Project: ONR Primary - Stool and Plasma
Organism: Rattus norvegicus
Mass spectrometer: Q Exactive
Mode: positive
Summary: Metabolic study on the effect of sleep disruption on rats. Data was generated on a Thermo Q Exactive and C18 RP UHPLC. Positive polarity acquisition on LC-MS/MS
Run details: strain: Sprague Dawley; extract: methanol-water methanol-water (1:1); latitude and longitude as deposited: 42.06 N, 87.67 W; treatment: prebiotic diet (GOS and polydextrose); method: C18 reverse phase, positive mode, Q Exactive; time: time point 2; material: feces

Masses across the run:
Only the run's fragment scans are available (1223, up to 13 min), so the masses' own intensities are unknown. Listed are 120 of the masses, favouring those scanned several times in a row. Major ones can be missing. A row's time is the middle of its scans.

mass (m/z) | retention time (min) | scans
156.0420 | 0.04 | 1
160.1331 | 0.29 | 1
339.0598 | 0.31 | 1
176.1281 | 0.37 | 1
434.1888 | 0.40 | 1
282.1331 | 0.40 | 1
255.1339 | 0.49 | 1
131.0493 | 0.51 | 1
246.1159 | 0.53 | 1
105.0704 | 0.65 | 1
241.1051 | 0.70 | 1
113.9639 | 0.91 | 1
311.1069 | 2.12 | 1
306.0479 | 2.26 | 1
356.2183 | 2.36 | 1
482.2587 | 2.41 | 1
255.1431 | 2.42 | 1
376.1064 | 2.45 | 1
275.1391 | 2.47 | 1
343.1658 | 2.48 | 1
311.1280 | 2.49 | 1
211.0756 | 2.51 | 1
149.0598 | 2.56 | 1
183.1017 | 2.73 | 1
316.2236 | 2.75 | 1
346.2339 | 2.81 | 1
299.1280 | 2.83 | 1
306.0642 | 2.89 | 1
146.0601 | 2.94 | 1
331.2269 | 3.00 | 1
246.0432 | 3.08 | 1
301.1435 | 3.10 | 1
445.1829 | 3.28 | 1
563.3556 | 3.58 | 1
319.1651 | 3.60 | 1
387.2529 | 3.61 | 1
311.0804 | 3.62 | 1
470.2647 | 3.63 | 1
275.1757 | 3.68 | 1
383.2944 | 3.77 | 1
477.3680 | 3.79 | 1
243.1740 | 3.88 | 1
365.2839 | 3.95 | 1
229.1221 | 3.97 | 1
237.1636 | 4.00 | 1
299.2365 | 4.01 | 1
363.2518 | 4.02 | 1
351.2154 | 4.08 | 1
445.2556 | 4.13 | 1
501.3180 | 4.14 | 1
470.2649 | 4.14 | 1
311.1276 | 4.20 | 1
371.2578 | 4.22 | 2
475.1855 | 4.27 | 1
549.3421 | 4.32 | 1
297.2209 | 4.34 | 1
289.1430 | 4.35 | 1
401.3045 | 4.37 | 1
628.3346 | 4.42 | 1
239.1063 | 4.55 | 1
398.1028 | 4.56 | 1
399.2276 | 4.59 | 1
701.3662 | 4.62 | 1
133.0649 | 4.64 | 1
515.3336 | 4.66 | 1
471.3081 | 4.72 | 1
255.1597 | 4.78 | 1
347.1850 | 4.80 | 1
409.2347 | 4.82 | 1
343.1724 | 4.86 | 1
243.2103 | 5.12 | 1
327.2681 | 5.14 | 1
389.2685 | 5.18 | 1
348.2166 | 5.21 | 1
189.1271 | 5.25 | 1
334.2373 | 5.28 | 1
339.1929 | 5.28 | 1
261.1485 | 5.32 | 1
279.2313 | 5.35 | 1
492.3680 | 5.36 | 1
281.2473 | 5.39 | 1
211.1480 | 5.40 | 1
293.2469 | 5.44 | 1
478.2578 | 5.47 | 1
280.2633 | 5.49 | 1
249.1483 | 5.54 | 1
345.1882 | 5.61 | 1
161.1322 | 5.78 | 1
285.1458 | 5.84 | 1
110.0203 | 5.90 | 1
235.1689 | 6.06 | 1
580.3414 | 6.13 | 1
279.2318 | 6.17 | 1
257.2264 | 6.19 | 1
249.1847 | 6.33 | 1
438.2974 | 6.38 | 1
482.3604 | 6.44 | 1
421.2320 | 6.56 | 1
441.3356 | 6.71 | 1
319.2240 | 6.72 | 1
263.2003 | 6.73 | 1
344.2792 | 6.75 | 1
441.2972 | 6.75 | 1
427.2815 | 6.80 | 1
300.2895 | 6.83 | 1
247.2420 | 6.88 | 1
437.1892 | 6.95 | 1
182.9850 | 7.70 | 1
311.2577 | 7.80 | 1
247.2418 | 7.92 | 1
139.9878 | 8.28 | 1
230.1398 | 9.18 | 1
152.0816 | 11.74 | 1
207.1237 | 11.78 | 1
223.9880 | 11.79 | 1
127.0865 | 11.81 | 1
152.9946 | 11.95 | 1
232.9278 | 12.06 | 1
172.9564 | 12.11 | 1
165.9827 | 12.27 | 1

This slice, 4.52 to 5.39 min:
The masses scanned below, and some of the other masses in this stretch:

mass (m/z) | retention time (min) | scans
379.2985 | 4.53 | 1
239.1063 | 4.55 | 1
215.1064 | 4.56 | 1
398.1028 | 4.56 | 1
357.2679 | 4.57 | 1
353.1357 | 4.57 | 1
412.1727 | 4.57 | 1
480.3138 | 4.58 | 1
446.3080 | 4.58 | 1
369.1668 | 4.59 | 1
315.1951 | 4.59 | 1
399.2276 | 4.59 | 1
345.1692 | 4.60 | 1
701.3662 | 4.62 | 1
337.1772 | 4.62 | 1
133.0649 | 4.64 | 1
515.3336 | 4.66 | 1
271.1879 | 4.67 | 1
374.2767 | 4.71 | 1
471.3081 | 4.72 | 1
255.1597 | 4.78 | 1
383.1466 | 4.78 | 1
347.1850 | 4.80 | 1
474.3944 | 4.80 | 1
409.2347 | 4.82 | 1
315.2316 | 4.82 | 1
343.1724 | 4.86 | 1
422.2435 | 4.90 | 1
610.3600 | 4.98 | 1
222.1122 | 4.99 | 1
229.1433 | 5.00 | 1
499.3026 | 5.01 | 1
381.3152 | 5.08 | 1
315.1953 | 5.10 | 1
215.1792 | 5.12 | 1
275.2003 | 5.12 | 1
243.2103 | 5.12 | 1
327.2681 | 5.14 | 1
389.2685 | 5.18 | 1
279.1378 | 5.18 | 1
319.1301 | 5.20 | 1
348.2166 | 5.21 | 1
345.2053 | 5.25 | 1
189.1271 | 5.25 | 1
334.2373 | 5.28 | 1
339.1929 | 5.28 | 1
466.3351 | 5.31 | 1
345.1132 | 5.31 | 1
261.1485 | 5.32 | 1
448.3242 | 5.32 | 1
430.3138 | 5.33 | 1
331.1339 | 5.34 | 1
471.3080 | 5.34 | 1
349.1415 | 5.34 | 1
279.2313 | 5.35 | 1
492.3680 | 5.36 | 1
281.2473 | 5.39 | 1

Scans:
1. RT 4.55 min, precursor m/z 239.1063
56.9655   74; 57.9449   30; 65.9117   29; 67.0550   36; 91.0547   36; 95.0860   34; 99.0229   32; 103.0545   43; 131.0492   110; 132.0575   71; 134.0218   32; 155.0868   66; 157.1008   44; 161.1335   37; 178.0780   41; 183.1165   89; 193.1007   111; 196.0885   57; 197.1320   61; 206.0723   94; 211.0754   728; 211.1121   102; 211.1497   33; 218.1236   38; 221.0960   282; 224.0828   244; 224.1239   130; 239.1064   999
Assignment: Composition C16H15O2+; not identified further. Confidence 0.99.
Annotated peaks: 239.1064: C16H15O2+ precursor; 224.0828: C15H12O2+•; 221.0960: C16H13O+ (loss of H2O); 211.1121: C15H15O+ (loss of CO); 211.0754: C14H11O2+ (loss of C2H4); 206.0723: C15H10O+•; 193.1007: C15H13+ (loss of CH2O2); 183.1165: C14H15+ (loss of C2O2); 157.1008: C12H13+ (loss of C4H2O2); 155.0868: C12H11+ (loss of C4H4O2); 131.0492: C9H7O+ (loss of C7H8O); 103.0545: C8H7+ (loss of C8H8O2); 91.0547: C7H7+ (loss of C9H8O2); 67.0550: C5H7+ (loss of C11H8O2)

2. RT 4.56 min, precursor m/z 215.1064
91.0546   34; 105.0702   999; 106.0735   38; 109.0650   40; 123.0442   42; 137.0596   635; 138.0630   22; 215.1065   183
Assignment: Composition C14H15O2+; not identified further. Confidence 1.00. Class: Stilbenes.
Annotated peaks: 215.1065: C14H15O2+ precursor; 137.0596: C8H9O2+ (loss of C6H6); 123.0442: C7H7O2+ (loss of C7H8); 109.0650: C7H9O+ (loss of C7H6O); 105.0702: C8H9+ (loss of C6H6O2)

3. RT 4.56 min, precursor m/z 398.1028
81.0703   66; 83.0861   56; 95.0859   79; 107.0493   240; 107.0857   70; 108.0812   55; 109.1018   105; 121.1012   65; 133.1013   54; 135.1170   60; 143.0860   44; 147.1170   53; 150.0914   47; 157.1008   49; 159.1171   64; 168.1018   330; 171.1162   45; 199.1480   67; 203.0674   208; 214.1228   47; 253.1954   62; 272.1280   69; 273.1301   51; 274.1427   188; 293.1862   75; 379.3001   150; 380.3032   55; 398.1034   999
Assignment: Fragments with one fitting formula: 159.1171 C12H15+, 150.0914 C9H12NO+, 147.1170 C11H15+, 143.0860 C11H11+, 135.1170 C10H15+, 133.1013 C10H13+, 121.1012 C9H13+, 109.1018 C8H13+, 108.0812 C7H10N+, 107.0857 C8H11+, 107.0493 C7H7O+, 95.0859 C7H11+, 83.0861 C6H11+, 81.0703 C6H9+. Ranked ion formulas (unconfirmed): C19H19F3NO3S+, score 0.35. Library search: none.

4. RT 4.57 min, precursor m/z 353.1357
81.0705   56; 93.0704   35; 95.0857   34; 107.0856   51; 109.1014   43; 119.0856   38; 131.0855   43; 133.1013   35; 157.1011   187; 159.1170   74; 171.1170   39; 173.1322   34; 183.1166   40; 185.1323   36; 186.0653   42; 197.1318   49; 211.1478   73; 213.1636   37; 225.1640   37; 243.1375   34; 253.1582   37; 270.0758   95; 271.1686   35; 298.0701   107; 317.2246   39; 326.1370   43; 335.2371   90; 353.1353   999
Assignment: Best ion formula, uncertain: C19H22NaO5+. Confidence 0.53.
Annotated peaks: 353.1353: C19H22NaO5+ precursor; 243.1375: C16H19O2+ (loss of C3H3NaO3); 225.1640: C17H21+ (loss of C2HNaO5); 213.1636: C16H21+ (loss of C3HNaO5); 211.1478: C16H19+ (loss of C3H3NaO5); 197.1318: C15H17+ (loss of C4H5NaO5); 186.0653: C10H11NaO2+•; 185.1323: C14H17+ (loss of C5H5NaO5); 183.1166: C14H15+ (loss of C5H7NaO5); 173.1322: C13H17+ (loss of C6H5NaO5); 171.1170: C13H15+ (loss of C6H7NaO5); 159.1170: C12H15+ (loss of C7H7NaO5); 157.1011: C12H13+ (loss of C7H9NaO5); 133.1013: C10H13+; 131.0855: C10H11+; 119.0856: C9H11+; 109.1014: C8H13+; 107.0856: C8H11+; 95.0857: C7H11+; 93.0704: C7H9+; 81.0705: C6H9+
Possible structures for C19H22O5 [M+Na]+ (probability): 0.11 Gibberellin A4&A7, C=C1CC23CC1CCC2C12C=CC(O)C(C)(C(=O)O1)C2C3C(=O)O; 0.89 not listed

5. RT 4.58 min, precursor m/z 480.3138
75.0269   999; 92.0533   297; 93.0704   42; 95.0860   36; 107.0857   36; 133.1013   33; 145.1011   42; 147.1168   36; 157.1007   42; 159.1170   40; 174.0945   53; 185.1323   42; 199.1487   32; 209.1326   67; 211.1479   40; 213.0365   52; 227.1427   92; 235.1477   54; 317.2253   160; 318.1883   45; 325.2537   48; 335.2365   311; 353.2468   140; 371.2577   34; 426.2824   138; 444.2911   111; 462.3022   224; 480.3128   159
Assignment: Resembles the [M+H]+ spectrum of a known compound (CSCCNC1CCC2(C)C(C1)CC(O)C1C2CC(O)C2(C)C(C(C)CCC(=O)O)CCC12, m/z 482.3299); the precursor differs by -H2. (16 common, 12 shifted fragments) So [M+H]+ of C27H45NO4S. The link is tentative.
Annotated peaks: 480.3128: C27H46NO4S+ precursor; 335.2365: C24H31O+; 227.1427: C16H19O+; 211.1479: C16H19+; 209.1326: C16H17+; 199.1487: C15H19+; 185.1323: C14H17+; 159.1170: C12H15+; 157.1007: C12H13+; 147.1168: C11H15+; 145.1011: C11H13+; 133.1013: C10H13+; 107.0857: C8H11+; 95.0860: C7H11+; 93.0704: C7H9+; 92.0533: C3H10NS+; 75.0269: C3H7S+

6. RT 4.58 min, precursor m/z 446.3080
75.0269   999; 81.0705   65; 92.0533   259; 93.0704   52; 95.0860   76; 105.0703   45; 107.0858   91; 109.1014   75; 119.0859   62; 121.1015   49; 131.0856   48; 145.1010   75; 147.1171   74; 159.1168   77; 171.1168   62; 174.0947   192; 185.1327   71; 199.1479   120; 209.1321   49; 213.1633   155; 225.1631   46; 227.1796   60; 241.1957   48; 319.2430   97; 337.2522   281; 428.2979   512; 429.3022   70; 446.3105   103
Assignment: Best ion formula, uncertain: C27H44NO2S+. Confidence 0.72.
Annotated peaks: 446.3105: C27H44NO2S+ precursor; 428.2979: C27H42NOS+ (loss of H2O); 337.2522: C24H33O+; 319.2430: C24H31+; 241.1957: C18H25+; 227.1796: C17H23+; 213.1633: C16H21+; 209.1321: C16H17+; 199.1479: C15H19+; 185.1327: C14H17+; 174.0947: C8H16NOS+; 171.1168: C13H15+; 159.1168: C12H15+; 147.1171: C11H15+; 145.1010: C11H13+; 131.0856: C10H11+; 121.1015: C9H13+; 119.0859: C9H11+; 109.1014: C8H13+; 107.0858: C8H11+; 105.0703: C8H9+; 95.0860: C7H11+; 93.0704: C7H9+; 92.0533: C3H10NS+; 81.0705: C6H9+; 75.0269: C3H7S+
Possible structures (probability): 0.17 CSCCNC(=O)CCC(C)C1CCC2C3C(O)C(O)C4CC(O)CCC4(C)C3CCC12C as [M+H-2H2O]+; 0.06 CSCCNC(=O)CCC(C)C1CCC2C3C(O)CC4CC(=O)CCC4(C)C3CCC12C as [M+H-H2O]+ (in silico); 0.77 not listed

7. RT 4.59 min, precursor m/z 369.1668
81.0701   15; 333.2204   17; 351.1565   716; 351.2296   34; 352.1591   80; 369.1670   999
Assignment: Composition C20H26NaO5+; not identified further. Confidence 0.98. Class: Prenol lipids.
Annotated peaks: 369.1670: C20H26NaO5+ precursor; 351.1565: C20H24NaO4+ (loss of H2O)

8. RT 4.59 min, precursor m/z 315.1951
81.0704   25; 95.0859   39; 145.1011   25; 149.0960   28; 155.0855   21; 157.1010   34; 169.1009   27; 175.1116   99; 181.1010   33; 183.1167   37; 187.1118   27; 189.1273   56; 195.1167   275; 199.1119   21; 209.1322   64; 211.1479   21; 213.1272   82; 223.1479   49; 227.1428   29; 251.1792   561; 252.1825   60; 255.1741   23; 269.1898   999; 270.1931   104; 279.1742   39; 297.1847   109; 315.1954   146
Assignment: Composition C20H27O3+; not identified further. Confidence 1.00. Class: Prenol lipids.
Annotated peaks: 315.1954: C20H27O3+ precursor; 297.1847: C20H25O2+ (loss of H2O); 269.1898: C19H25O+ (loss of CH2O2); 251.1792: C19H23+ (loss of CH2O2 + H2O); 223.1479: C17H19+ (loss of C3H8O3); 213.1272: C15H17O+ (loss of C5H10O2); 209.1322: C16H17+ (loss of C4H10O3); 195.1167: C15H15+ (loss of C5H12O3); 189.1273: C13H17O+ (loss of C7H10O2); 175.1116: C12H15O+ (loss of C8H12O2)

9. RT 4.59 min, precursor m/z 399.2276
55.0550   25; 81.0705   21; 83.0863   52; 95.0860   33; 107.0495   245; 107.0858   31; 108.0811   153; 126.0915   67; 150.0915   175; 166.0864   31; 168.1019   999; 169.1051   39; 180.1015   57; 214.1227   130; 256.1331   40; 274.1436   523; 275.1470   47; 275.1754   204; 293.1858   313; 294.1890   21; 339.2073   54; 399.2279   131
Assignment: C23H31N2O4+; most likely C23H30N2O4 as [M+H]+. No structure assigned. Confidence 0.83.
Annotated peaks: 399.2279: C23H31N2O4+ precursor; 339.2073: C21H27N2O2+ (loss of C2H4O2); 293.1858: C16H25N2O3+ (loss of C7H6O); 275.1754: C16H23N2O2+ (loss of C7H8O2); 274.1436: C16H20NO3+ (loss of C7H11NO); 256.1331: C16H18NO2+ (loss of C7H13NO2); 214.1227: C14H16NO+ (loss of C9H15NO3); 180.1015: C10H14NO2+; 168.1019: C9H14NO2+; 150.0915: C9H12NO+; 126.0915: C7H12NO+; 108.0811: C7H10N+; 107.0495: C7H7O+; 83.0863: C6H11+

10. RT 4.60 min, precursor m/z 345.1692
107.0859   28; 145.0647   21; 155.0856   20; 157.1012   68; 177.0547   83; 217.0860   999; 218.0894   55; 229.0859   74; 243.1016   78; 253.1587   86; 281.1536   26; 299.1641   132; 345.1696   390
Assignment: Composition C20H25O5+; not identified further. Confidence 1.00. Class: Prenol lipids.
Annotated peaks: 345.1696: C20H25O5+ precursor; 299.1641: C19H23O3+ (loss of CH2O2); 253.1587: C18H21O+ (loss of C2H4O4); 243.1016: C15H15O3+ (loss of C5H10O2); 229.0859: C14H13O3+ (loss of C6H12O2); 217.0860: C13H13O3+ (loss of C7H12O2); 177.0547: C10H9O3+ (loss of C10H16O2); 157.1012: C12H13+ (loss of C8H12O5)

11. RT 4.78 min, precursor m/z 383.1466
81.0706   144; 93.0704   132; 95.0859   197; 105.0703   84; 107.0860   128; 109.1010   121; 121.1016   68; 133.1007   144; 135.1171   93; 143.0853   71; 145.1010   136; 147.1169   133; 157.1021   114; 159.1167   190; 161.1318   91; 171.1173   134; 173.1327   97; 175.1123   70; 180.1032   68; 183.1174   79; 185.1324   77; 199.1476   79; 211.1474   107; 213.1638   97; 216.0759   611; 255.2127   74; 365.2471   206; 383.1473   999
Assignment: [M+Na]+ of C20H24O6; best candidate, uncertain: Triptolide, CC(C)C12OC1C1OC13C1(C)CCC4=C(COC4=O)C1CC1OC13C2O. Confidence 0.56.
Annotated peaks: 383.1473: C20H24NaO6+ precursor; 216.0759: C11H13NaO3+•; 213.1638: C16H21+ (loss of C4H3NaO6); 199.1476: C15H19+ (loss of C5H5NaO6); 185.1324: C14H17+ (loss of C6H7NaO6); 183.1174: C14H15+; 175.1123: C12H15O+; 173.1327: C13H17+; 171.1173: C13H15+; 161.1318: C12H17+; 159.1167: C12H15+; 157.1021: C12H13+; 147.1169: C11H15+; 145.1010: C11H13+; 143.0853: C11H11+; 135.1171: C10H15+; 133.1007: C10H13+; 121.1016: C9H13+; 109.1010: C8H13+; 107.0860: C8H11+; 105.0703: C8H9+; 95.0859: C7H11+; 93.0704: C7H9+; 81.0706: C6H9+
Possible structures for C20H24O6 [M+Na]+ (probability): 0.56 Triptolide, CC(C)C12OC1C1OC13C1(C)CCC4=C(COC4=O)C1CC1OC13C2O; 0.44 not listed

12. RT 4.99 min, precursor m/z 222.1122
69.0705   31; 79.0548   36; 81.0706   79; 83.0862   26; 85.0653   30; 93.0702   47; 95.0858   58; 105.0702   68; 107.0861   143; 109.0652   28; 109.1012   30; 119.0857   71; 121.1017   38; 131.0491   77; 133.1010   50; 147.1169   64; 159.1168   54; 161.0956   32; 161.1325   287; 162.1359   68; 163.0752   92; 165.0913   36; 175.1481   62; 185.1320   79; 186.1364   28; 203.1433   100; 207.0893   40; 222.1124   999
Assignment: Best ion formula, uncertain: C12H16NO3+. This spectrum alone may not be enough to confirm it. Confidence 0.80.
Annotated peaks: 222.1124: C12H16NO3+ precursor; 207.0893: C11H13NO3+•; 165.0913: C10H13O2+ (loss of C2H3NO); 163.0752: C10H11O2+ (loss of C2H5NO); 161.0956: C11H13O+ (loss of CH3NO2); 147.1169: C11H15+ (loss of CHNO3); 133.1010: C10H13+ (loss of C2H3NO3); 131.0491: C9H7O+ (loss of C3H9NO2); 121.1017: C9H13+ (loss of C3H3NO3); 119.0857: C9H11+ (loss of C3H5NO3); 109.1012: C8H13+ (loss of C4H3NO3); 109.0652: C7H9O+ (loss of C5H7NO2); 107.0861: C8H11+ (loss of C4H5NO3); 105.0702: C8H9+ (loss of C4H7NO3); 95.0858: C7H11+ (loss of C5H5NO3); 93.0702: C7H9+ (loss of C5H7NO3); 85.0653: C5H9O+ (loss of C7H7NO2); 83.0862: C6H11+ (loss of C6H5NO3); 81.0706: C6H9+ (loss of C6H7NO3); 79.0548: C6H7+ (loss of C6H9NO3); 69.0705: C5H9+ (loss of C7H7NO3)

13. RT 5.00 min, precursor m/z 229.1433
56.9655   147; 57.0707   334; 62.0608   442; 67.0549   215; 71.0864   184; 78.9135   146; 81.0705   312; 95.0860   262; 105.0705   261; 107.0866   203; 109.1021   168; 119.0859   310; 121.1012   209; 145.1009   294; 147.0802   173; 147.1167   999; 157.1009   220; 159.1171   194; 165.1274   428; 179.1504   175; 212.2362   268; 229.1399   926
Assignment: Losses from the precursor: CH2O2 + H2O to 165.1274. Fragments with one fitting formula: 165.1274 C11H17O+, 121.1012 C9H13+, 95.0860 C7H11+, 81.0705 C6H9+, 67.0549 C5H7+. No formula scored well. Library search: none.

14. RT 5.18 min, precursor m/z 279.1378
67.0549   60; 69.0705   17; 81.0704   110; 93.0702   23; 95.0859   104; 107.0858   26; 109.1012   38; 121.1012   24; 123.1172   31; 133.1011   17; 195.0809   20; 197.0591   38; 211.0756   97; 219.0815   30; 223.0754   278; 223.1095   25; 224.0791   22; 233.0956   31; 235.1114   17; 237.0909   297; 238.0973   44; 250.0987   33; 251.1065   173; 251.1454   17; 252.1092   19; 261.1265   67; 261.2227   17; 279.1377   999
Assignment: Composition C19H19O2+; not identified further. Confidence 1.00.
Annotated peaks: 279.1377: C19H19O2+ precursor; 251.1065: C17H15O2+ (loss of C2H4); 250.0987: C17H14O2+•; 237.0909: C16H13O2+ (loss of C3H6); 235.1114: C17H15O+ (loss of C2H4O); 233.0956: C17H13O+ (loss of C2H6O); 223.0754: C15H11O2+ (loss of C4H8); 219.0815: C16H11O+ (loss of C3H8O); 211.0756: C14H11O2+ (loss of C5H8); 197.0591: C13H9O2+ (loss of C6H10); 195.0809: C14H11O+ (loss of C5H8O); 133.1011: C10H13+ (loss of C9H6O2); 121.1012: C9H13+ (loss of C10H6O2); 109.1012: C8H13+ (loss of C11H6O2); 107.0858: C8H11+ (loss of C11H8O2); 95.0859: C7H11+ (loss of C12H8O2); 93.0702: C7H9+ (loss of C12H10O2); 81.0704: C6H9+ (loss of C13H10O2); 69.0705: C5H9+; 67.0549: C5H7+
Possible structures for C19H18O2 [M+H]+ (probability): 0.10 Oc1ccc2cc1-c1cc(ccc1O)CCC=CC=CC2; 0.90 not listed

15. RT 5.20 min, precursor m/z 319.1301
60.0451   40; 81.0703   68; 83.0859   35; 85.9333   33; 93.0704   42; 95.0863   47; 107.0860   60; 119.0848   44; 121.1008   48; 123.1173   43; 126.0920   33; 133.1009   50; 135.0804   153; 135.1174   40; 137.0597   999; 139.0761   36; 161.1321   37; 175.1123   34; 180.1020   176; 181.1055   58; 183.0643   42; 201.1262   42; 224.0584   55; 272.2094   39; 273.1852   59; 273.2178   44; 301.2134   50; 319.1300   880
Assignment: C19H20NaO3+; most likely C19H20O3 as [M+Na]+. No structure assigned. This ion alone may not settle the call. Confidence 0.89.
Annotated peaks: 319.1300: C19H20NaO3+ precursor; 137.0597: C8H9O2+ (loss of C11H11NaO); 135.1174: C10H15+ (loss of C9H5NaO3); 135.0804: C9H11O+ (loss of C10H9NaO2); 133.1009: C10H13+ (loss of C9H7NaO3); 123.1173: C9H15+ (loss of C10H5NaO3); 121.1008: C9H13+ (loss of C10H7NaO3); 119.0848: C9H11+; 107.0860: C8H11+; 95.0863: C7H11+; 93.0704: C7H9+; 81.0703: C6H9+

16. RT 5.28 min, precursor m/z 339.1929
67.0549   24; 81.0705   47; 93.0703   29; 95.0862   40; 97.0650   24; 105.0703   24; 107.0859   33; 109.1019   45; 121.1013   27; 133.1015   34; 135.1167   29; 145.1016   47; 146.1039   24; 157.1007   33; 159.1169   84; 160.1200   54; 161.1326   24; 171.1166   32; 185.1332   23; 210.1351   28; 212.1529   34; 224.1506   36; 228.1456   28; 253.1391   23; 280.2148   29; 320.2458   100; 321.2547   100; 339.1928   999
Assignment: C20H28NaO3+; most likely C20H28O3 as [M+Na]+. No structure assigned. Confidence 0.85.
Annotated peaks: 339.1928: C20H28NaO3+ precursor; 185.1332: C14H17+ (loss of C6H11NaO3); 171.1166: C13H15+ (loss of C7H13NaO3); 161.1326: C12H17+ (loss of C8H11NaO3); 159.1169: C12H15+ (loss of C8H13NaO3); 157.1007: C12H13+ (loss of C8H15NaO3); 145.1016: C11H13+ (loss of C9H15NaO3); 135.1167: C10H15+; 133.1015: C10H13+; 121.1013: C9H13+; 109.1019: C8H13+; 107.0859: C8H11+; 105.0703: C8H9+; 97.0650: C6H9O+; 95.0862: C7H11+; 93.0703: C7H9+; 81.0705: C6H9+; 67.0549: C5H7+

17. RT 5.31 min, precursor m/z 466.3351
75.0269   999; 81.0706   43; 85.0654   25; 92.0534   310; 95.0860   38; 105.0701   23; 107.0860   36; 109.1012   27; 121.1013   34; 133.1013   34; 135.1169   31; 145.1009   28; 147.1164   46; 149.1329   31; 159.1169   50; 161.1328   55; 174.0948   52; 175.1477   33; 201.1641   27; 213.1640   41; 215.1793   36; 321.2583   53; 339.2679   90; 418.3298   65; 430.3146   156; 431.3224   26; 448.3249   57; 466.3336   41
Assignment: Tentatively CSCCNC(=O)CCC(C)C1CCC2C3CCC4CC(O)CCC4(C)C3CC(O)C12C or a related isomer (C27H47NO3S, [M+H]+). Confidence 0.52. Class: Steroids and steroid derivatives.
Annotated peaks: 466.3336: C27H48NO3S+ precursor; 448.3249: C27H46NO2S+ (loss of H2O); 430.3146: C27H44NOS+ (loss of 2 H2O); 339.2679: C24H35O+; 321.2583: C24H33+; 213.1640: C16H21+; 174.0948: C8H16NOS+; 161.1328: C12H17+; 159.1169: C12H15+; 147.1164: C11H15+; 92.0534: C3H10NS+; 81.0706: C6H9+; 75.0269: C3H7S+
Possible structures for C27H47NO3S [M+H]+ (probability): 0.31 CSCCNC(=O)CCC(C)C1CCC2C3CCC4CC(O)CCC4(C)C3CC(O)C12C; 0.19 CSCCNC(=O)CCC(C)C1CCC2C3C(O)CC4CC(O)CCC4(C)C3CCC12C; 0.50 not listed

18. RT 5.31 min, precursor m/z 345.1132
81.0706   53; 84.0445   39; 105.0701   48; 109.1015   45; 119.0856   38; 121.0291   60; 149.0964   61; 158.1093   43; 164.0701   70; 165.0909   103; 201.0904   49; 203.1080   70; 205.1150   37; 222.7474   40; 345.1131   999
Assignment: [M+H]+ of C16H22Cl2N2O2; best candidate, uncertain: CC1(C(=O)NNC(=O)C23CC4CC(CC(C4)C2)C3)CC1(Cl)Cl. A better scan would help confirm this. Confidence 0.53.
Annotated peaks: 345.1131: C16H23Cl2N2O2+ precursor; 203.1080: C13H15O2+ (loss of C3H8Cl2N2); 165.0909: C10H13O2+ (loss of C6H10Cl2N2); 164.0701: C9H10NO2+ (loss of C7H13Cl2N); 158.1093: C12H14+•; 149.0964: C10H13O+ (loss of C6H10Cl2N2O); 121.0291: C7H5O2+; 119.0856: C9H11+; 109.1015: C8H13+; 105.0701: C8H9+; 84.0445: C4H6NO+; 81.0706: C6H9+
Possible structures for C16H22Cl2N2O2 [M+H]+ (probability): 0.53 CC1(C(=O)NNC(=O)C23CC4CC(CC(C4)C2)C3)CC1(Cl)Cl; 0.47 not listed

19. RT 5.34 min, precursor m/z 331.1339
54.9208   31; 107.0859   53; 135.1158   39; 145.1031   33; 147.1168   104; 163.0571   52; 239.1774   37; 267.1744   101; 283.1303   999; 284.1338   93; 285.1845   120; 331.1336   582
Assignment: Losses from the precursor: CH4S to 283.1303. Fragments with one fitting formula: 147.1168 C11H15+, 107.0859 C8H11+. No formula scored well. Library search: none.

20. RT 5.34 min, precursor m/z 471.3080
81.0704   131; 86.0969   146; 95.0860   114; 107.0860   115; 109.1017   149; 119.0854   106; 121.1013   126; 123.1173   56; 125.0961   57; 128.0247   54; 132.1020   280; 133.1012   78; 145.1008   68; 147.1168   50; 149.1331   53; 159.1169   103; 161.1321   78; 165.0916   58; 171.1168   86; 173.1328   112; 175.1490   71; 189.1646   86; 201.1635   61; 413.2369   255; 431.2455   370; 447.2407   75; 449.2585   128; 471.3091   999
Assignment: Fragments with one fitting formula: 173.1328 C13H17+, 171.1168 C13H15+, 165.0916 C10H13O2+, 159.1169 C12H15+, 149.1331 C11H17+, 147.1168 C11H15+, 145.1008 C11H13+, 133.1012 C10H13+, 132.1020 C6H14NO2+, 125.0961 C8H13O+, 123.1173 C9H15+, 121.1013 C9H13+, 119.0854 C9H11+, 109.1017 C8H13+, 107.0860 C8H11+, 95.0860 C7H11+, 86.0969 C5H12N+, 81.0704 C6H9+. No formula scored well. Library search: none.

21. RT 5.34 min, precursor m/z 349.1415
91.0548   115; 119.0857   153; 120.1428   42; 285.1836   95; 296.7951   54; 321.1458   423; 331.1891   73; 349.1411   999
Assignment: Composition C20H22NaO4+; not identified further. This ion alone may not settle the call. Confidence 0.92.
Annotated peaks: 349.1411: C20H22NaO4+ precursor; 321.1458: C19H22NaO3+ (loss of CO); 119.0857: C9H11+; 91.0548: C7H7+

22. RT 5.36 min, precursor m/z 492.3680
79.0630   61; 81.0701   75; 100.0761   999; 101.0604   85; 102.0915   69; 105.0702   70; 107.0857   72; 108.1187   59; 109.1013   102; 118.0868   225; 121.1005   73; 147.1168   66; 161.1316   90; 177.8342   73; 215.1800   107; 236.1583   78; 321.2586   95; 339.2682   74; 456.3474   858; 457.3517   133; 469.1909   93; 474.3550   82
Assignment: Likely Val-DCA, CC(C)C(NC(=O)CCC(C)C1CCC2C3CCC4CC(O)CCC4(C)C3CC(O)C12C)C(=O)O or a close isomer (C29H49NO5, [M+H]+). Confidence 0.70. Class: Steroids and steroid derivatives.
Annotated peaks: 456.3474: C29H46NO3+ (loss of 2 H2O); 215.1800: C16H23+; 147.1168: C11H15+; 121.1005: C9H13+; 118.0868: C5H12NO2+; 109.1013: C8H13+; 107.0857: C8H11+; 105.0702: C8H9+; 102.0915: C5H12NO+; 101.0604: C5H9O2+; 100.0761: C5H10NO+; 81.0701: C6H9+

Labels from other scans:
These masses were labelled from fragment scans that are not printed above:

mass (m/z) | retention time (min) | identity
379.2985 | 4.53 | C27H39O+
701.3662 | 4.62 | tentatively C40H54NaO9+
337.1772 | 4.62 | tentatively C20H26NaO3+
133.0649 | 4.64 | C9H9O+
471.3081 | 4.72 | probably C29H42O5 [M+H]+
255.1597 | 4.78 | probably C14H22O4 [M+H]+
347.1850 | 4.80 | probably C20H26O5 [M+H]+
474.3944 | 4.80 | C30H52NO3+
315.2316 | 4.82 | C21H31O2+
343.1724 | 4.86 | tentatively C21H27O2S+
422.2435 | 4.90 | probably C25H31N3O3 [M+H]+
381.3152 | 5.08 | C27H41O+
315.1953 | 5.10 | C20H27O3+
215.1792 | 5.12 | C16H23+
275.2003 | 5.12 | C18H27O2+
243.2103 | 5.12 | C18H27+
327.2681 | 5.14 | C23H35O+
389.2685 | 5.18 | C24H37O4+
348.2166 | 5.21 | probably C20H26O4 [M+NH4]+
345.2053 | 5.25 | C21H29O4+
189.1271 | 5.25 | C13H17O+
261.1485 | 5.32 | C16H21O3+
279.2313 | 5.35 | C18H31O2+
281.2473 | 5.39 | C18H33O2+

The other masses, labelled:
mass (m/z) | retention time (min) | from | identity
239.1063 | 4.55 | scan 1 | C16H15O2+
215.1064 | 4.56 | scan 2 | C14H15O2+
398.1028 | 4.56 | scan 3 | unlabelled
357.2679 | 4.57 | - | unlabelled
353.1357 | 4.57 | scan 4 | tentatively C19H22NaO5+
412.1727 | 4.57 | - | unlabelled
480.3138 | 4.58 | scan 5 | probably C27H45NO4S [M+H]+
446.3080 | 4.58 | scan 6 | tentatively C27H44NO2S+
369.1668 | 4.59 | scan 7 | C20H26NaO5+
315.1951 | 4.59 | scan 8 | C20H27O3+
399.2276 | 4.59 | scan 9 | probably C23H30N2O4 [M+H]+
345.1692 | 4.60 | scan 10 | C20H25O5+
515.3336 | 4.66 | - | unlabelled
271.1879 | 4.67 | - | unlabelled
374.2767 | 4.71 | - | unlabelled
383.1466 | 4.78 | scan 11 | tentatively Triptolide, C20H24O6 [M+Na]+
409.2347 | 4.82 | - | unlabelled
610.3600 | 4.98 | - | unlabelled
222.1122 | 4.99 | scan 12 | tentatively C12H16NO3+
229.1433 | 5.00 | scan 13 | unlabelled
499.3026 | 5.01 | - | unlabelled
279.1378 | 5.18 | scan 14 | C19H19O2+
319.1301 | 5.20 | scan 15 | probably C19H20O3 [M+Na]+
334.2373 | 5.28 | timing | probably [M+NH4]+ of the molecule that gives 339.1929 (C20H28O3)
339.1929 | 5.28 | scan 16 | probably C20H28O3 [M+Na]+
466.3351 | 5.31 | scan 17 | tentatively CSCCNC(=O)CCC(C)C1CCC2C3CCC4CC(O)CCC4(C)C3CC(O)C12C or an isomer, C27H47NO3S [M+H]+
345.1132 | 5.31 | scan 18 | tentatively CC1(C(=O)NNC(=O)C23CC4CC(CC(C4)C2)C3)CC1(Cl)Cl, C16H22Cl2N2O2 [M+H]+
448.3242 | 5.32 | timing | probably [M+H-H2O]+ of the molecule that gives 466.3351 (C27H47NO3S)
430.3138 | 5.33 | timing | probably [M+H-2H2O]+ of the molecule that gives 466.3351 (C27H47NO3S)
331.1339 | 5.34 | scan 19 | unlabelled
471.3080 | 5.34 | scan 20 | unlabelled
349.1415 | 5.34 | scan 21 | probably C20H22NaO4+
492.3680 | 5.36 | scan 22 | likely Val-DCA or an isomer, C29H49NO5 [M+H]+

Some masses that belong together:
- At 5.28 min, 2 masses probably come from one molecule, C20H28O3: 339.1929 [M+Na]+ and 334.2373 [M+NH4]+.
- At 5.31 min, 3 masses probably come from one molecule, tentatively CSCCNC(=O)CCC(C)C1CCC2C3CCC4CC(O)CCC4(C)C3CC(O)C12C or an isomer (C27H47NO3S): 466.3351 [M+H]+, 448.3242 [M+H-H2O]+ and 430.3138 [M+H-2H2O]+.